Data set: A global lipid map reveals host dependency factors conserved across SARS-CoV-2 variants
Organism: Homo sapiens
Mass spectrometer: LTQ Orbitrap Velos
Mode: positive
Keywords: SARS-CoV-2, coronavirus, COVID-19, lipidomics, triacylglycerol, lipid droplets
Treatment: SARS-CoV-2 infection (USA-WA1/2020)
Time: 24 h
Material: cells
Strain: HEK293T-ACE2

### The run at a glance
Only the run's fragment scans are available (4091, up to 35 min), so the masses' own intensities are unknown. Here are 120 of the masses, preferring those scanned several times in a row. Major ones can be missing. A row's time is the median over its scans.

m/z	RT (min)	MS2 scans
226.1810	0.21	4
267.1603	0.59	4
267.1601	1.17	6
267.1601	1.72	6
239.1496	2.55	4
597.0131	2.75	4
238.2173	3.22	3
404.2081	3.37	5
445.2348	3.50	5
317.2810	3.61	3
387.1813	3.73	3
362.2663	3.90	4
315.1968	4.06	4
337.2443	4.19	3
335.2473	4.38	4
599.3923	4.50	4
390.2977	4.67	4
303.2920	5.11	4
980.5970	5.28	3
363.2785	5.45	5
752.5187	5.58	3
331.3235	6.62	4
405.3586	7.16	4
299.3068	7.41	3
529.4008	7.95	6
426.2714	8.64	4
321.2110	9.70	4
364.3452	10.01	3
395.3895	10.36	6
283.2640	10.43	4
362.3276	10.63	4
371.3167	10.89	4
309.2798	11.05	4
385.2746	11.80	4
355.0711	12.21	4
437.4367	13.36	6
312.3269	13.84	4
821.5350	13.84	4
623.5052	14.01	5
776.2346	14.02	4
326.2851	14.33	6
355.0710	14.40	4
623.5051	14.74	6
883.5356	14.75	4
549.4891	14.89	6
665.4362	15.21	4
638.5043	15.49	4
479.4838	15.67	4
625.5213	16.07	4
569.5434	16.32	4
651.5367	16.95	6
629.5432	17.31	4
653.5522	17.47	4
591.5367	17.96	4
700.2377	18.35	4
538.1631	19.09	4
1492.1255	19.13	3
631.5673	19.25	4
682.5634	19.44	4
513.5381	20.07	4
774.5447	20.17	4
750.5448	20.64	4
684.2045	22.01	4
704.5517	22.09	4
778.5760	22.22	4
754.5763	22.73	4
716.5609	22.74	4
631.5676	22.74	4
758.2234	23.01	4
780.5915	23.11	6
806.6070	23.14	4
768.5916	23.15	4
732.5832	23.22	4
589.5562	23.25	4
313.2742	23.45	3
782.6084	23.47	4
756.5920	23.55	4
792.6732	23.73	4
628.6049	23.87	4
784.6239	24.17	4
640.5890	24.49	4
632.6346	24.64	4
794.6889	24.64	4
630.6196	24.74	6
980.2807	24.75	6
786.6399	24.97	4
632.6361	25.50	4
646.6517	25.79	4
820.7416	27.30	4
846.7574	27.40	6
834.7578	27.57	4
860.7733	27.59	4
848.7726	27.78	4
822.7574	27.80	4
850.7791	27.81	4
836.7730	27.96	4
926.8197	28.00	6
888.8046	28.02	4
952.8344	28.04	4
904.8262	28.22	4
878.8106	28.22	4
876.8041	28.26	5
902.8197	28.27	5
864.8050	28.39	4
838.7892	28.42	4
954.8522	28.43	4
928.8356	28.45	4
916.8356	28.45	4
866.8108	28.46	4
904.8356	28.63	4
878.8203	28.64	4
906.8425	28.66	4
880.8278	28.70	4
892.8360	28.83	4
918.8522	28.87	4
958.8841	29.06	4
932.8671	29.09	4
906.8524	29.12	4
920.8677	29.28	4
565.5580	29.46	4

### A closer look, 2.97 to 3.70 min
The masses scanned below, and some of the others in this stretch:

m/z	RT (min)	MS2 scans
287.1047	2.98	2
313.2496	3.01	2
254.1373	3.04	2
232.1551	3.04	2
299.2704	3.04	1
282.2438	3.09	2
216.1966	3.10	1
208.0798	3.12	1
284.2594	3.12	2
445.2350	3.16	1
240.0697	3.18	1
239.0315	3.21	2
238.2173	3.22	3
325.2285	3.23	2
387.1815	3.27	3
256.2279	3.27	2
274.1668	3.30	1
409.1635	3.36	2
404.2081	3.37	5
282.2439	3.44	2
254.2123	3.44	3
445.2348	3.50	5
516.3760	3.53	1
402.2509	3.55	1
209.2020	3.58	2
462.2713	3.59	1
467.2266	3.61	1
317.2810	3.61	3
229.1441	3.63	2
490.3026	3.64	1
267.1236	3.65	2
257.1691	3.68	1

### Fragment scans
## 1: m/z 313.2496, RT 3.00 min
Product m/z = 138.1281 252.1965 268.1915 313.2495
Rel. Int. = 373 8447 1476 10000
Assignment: Level 4: C17H32N2O3 | [M+H]+.
Fragment ions:
138.1281 C9H16N+
252.1965 C15H26NO2+ (C2H7NO lost)
268.1915 C15H26NO3+ (C2H7N lost)
313.2495 precursor

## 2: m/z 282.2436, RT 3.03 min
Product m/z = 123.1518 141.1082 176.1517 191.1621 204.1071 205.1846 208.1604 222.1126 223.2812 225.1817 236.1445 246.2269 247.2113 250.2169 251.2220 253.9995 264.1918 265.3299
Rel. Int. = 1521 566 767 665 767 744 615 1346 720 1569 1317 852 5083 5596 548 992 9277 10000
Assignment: Tentative composition C17H32NO2+. Some main peaks are unassigned, so the spectrum may be mixed.

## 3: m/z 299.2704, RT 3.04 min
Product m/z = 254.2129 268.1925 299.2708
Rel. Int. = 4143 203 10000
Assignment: Tentative composition C17H35N2O2+. Estimated probability 0.77.
Fragment ions:
254.2129 C15H28NO2+ (C2H7N lost)
299.2708 precursor

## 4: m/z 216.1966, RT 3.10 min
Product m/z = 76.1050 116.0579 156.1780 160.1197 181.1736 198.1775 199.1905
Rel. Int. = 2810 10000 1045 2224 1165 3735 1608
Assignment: Composition C12H26NO2+; not identified further. A better scan would help confirm this. Some main peaks are unassigned, so the spectrum may be mixed.

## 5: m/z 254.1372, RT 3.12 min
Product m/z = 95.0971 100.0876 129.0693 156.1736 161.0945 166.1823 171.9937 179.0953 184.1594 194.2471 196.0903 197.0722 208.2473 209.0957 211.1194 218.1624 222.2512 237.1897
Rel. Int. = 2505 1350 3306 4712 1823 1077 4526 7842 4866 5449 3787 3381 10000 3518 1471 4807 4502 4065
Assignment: Tentative composition C11H21NNaO4+. This ion alone may not settle the call. Some main peaks are unassigned, so the spectrum may be mixed.

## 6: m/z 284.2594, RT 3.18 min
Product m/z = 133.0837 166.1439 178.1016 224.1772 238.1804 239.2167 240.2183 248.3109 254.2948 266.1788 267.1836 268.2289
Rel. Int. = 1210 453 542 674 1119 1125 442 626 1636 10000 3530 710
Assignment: Tentative composition C17H34NO2+. Some main peaks are unassigned, so the spectrum may be mixed.

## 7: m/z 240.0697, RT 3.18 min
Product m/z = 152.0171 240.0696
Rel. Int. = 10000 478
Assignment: Tentative composition C11H14NO3S+. Estimated probability 0.76.
Fragment ions:
152.0171 C7H6NOS+ (C4H8O2 lost)
240.0696 precursor

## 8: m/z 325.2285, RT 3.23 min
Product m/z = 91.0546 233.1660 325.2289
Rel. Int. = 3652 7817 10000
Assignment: [M]+ of C21H29N2O, probably Denatonium, CC[N+](CC)(CC(=O)Nc1c(C)cccc1C)Cc1ccccc1. Estimated probability 0.70.
Fragment ions:
91.0546 C7H7+ benzyl/tropylium
233.1660 C14H21N2O+ (C7H8 lost)
325.2289 precursor
Ranked candidates for C21H29N2O [M]+:
Denatonium, CC[N+](CC)(CC(=O)Nc1c(C)cccc1C)Cc1ccccc1 70%
CCCCCCCCNC(=O)c1ccc[n+](Cc2ccccc2)c1 (in silico) 3%
other 27%

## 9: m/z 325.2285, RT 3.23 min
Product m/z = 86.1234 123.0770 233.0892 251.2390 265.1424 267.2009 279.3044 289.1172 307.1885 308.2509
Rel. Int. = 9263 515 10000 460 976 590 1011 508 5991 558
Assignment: Composition C21H29N2O+; not identified further. A better scan would help confirm this. Some main peaks are unassigned, so the spectrum may be mixed.

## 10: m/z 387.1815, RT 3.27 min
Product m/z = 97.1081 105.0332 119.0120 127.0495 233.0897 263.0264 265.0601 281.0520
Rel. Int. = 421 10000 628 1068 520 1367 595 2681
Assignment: Likely formula C22H26O6 ([M+H]+, ion C22H27O6+). Estimated probability 0.76. Likely class: Benzene and substituted derivatives.
Fragment ions:
105.0332 C7H5O+
Ranked candidates for C22H26O6 [M+H]+:
CC(C)(CCC(C)(C)OOC(=O)c1ccccc1)OOC(=O)c1ccccc1 39%
other 61%

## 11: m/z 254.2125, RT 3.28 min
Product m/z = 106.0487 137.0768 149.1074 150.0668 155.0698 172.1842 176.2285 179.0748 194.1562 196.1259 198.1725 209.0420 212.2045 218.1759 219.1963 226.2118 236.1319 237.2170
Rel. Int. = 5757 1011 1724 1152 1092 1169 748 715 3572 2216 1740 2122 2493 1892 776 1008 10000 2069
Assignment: Tentative composition C15H28NO2+. A better scan would help confirm this. Some main peaks are unassigned, so the spectrum may be mixed.

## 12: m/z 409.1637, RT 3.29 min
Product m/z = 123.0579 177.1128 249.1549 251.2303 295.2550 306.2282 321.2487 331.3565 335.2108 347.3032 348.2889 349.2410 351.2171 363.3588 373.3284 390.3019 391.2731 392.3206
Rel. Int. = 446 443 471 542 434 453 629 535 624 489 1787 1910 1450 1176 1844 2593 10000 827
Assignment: Tentative composition C22H26NaO6+. This ion alone may not settle the call. Some main peaks are unassigned, so the spectrum may be mixed.

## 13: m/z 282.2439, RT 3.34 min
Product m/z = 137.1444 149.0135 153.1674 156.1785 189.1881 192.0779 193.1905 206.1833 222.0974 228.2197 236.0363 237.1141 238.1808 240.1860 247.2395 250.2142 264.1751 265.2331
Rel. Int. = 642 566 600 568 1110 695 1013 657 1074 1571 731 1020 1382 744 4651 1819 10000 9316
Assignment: Tentative composition C17H32NO2+. A better scan would help confirm this. Some main peaks are unassigned, so the spectrum may be mixed.

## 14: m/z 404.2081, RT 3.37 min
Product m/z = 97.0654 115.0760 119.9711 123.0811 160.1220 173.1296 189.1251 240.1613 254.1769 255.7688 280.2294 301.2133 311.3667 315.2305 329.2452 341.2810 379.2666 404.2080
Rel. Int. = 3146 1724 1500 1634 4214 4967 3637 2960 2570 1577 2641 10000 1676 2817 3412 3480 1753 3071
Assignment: By mass alone: 173.1296 C8H17N2O2+, 123.0811 C8H11O+, 115.0760 C6H11O2+, 97.0654 C6H9O+.

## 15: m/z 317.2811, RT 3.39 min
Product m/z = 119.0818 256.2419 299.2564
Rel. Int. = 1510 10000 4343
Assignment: Composition C17H37N2O3+; not identified further. A better scan would help confirm this.

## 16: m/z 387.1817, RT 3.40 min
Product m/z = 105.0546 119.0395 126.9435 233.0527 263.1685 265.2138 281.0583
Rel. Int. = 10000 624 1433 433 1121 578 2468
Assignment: Likely formula C22H26O6 ([M+H]+, ion C22H27O6+). A better scan would help confirm this. Estimated probability 0.70.
Fragment ions:
105.0546 C4H9O3+
Ranked candidates for C22H26O6 [M+H]+:
CC(C)(CCC(C)(C)OOC(=O)c1ccccc1)OOC(=O)c1ccccc1 25%
other 75%

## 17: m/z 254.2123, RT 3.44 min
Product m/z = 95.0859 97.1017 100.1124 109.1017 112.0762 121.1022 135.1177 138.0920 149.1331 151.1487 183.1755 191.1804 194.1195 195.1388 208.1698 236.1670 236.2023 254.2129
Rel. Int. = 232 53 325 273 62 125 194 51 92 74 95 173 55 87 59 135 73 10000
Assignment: Composition C15H28NO2+; not identified further. Estimated probability 0.97.
Fragment ions:
95.0859 C7H11+
97.1017 C7H13+
100.1124 C6H14N+
109.1017 C8H13+
112.0762 C6H10NO+
121.1022 C9H13+
135.1177 C10H15+
138.0920 C8H12NO+
149.1331 C11H17+
151.1487 C11H19+
183.1755 C12H23O+ (C3H5NO lost)
191.1804 C14H23+ (CH5NO2 lost)
195.1388 C12H19O2+ (C3H9N lost)
208.1698 C13H22NO+ (C2H6O lost)
236.2023 C15H26NO+ (H2O lost)
254.2129 precursor

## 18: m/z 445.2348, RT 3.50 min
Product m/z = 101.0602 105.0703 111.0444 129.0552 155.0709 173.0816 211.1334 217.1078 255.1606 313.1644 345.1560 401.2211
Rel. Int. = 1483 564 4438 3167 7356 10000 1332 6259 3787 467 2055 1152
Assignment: Ranked ion formulas (unconfirmed): C24H33N2O6+, score 0.50. By mass alone: 173.0816 C8H13O4+, 155.0709 C8H11O3+, 129.0552 C6H9O3+, 111.0444 C6H7O2+, 105.0703 C8H9+, 101.0602 C5H9O2+.

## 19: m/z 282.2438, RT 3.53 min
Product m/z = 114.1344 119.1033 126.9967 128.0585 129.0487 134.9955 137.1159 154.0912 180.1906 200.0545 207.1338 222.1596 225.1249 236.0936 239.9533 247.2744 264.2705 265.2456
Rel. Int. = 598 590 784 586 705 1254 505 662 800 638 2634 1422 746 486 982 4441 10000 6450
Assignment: Tentative composition C17H32NO2+. Some main peaks are unassigned, so the spectrum may be mixed.

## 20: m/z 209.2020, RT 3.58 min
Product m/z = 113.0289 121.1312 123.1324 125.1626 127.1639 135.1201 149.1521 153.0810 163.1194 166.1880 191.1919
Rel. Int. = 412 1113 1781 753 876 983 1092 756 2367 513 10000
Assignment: Tentative composition C13H25N2+. A better scan would help confirm this.

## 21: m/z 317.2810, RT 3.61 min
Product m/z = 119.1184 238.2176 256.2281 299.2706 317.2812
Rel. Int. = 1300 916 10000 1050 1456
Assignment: Likely formula C17H36N2O3 ([M+H]+, ion C17H37N2O3+). Estimated probability 0.85.
Fragment ions:
119.1184 C5H15N2O+
238.2176 C15H28NO+
256.2281 C15H30NO2+ (C2H7NO lost)
299.2706 C17H35N2O2+ (H2O lost)
317.2812 precursor
Ranked candidates for C17H36N2O3 [M+H]+:
O=C(CCCCCCCCCCCO)NCCCNCCO (in silico) 8%
CCCCCCCCCC(O)CC(=O)NCCCNCCO (in silico) 7%
other 85%

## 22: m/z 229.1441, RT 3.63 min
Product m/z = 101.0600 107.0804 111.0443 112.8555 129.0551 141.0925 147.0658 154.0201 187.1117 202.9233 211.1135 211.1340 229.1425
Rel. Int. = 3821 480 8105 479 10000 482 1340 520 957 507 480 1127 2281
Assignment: Likely formula C12H20O4 ([M+H]+, ion C12H21O4+). Estimated probability 0.72.
Fragment ions:
101.0600 C5H9O2+
111.0443 C6H7O2+
129.0551 C6H9O3+
141.0925 C8H13O2+ (C4H8O2 lost)
147.0658 C6H11O4+ (C6H10 lost)
211.1340 C12H19O3+ (H2O lost)
229.1425 precursor
Ranked candidates for C12H20O4 [M+H]+:
1,8-dioxacyclotetradecane-2,7-dione, O=C1CCCCC(=O)OCCCCCCO1 6%
2-pentyl-1,3-dioxonane-4,9-dione, CCCCCC1OC(=O)CCCCC(=O)O1 6%
C=CCCCCOC(=O)CCCCC(=O)O (in silico) 6%
other 82%

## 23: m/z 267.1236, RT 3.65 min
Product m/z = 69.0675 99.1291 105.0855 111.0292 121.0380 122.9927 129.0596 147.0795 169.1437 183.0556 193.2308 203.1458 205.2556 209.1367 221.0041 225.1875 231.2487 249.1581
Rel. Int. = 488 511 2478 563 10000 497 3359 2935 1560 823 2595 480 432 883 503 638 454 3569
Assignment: Tentative composition C14H19O5+. A better scan would help confirm this. Some main peaks are unassigned, so the spectrum may be mixed.

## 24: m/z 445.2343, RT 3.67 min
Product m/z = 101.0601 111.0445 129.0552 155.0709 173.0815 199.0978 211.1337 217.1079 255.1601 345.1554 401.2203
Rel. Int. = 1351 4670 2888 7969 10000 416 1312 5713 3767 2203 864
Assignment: Ranked ion formulas (unconfirmed): C24H33N2O6+, score 0.74. Under C24H33N2O6+: assigned product ions: 255.1601 C14H23O4+, 217.1079 C10H17O5+, 211.1337 C12H19O3+, 199.0978 C10H15O4+, 173.0815 C8H13O4+, 155.0709 C8H11O3+, 129.0552 C6H9O3+, 111.0445 C6H7O2+, 101.0601 C5H9O2+.

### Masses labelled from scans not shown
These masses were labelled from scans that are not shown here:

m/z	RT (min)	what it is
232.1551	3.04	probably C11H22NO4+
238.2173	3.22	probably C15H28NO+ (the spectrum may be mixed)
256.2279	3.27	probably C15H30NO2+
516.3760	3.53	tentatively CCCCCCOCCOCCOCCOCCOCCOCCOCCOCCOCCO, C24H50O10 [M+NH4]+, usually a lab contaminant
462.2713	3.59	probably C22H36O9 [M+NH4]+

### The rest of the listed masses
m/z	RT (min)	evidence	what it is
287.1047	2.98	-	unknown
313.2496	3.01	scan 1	probably C17H32N2O3 [M+H]+
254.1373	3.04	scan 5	tentatively C11H21NNaO4+ (the spectrum may be mixed)
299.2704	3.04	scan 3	tentatively C17H35N2O2+
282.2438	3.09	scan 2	tentatively C17H32NO2+ (the spectrum may be mixed)
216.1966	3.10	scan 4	probably C12H26NO2+ (the spectrum may be mixed)
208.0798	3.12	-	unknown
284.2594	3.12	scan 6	tentatively C17H34NO2+ (the spectrum may be mixed)
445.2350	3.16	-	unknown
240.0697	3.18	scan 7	tentatively C11H14NO3S+
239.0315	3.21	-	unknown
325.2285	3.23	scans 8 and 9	likely Denatonium, C21H29N2O [M]+, usually a lab contaminant
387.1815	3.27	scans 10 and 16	probably C22H26O6 [M+H]+
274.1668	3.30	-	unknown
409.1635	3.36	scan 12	tentatively C22H26NaO6+ (the spectrum may be mixed)
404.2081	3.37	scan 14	unknown
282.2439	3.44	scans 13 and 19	tentatively C17H32NO2+ (the spectrum may be mixed)
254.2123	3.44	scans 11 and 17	tentatively C15H28NO2+ (the spectrum may be mixed)
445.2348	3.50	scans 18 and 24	unknown
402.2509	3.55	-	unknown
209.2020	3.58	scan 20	tentatively C13H25N2+
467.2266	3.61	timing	probably [M+Na]+ of the molecule that gives 462.2713 (C22H36O9)
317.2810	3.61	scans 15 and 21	probably C17H36N2O3 [M+H]+
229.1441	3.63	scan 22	probably C12H20O4 [M+H]+
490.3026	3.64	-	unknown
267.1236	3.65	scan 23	tentatively C14H19O5+ (the spectrum may be mixed)
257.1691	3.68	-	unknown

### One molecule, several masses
- At 3.59 min, 2 masses probably come from one molecule, C22H36O9: 462.2713 [M+NH4]+ and 467.2266 [M+Na]+.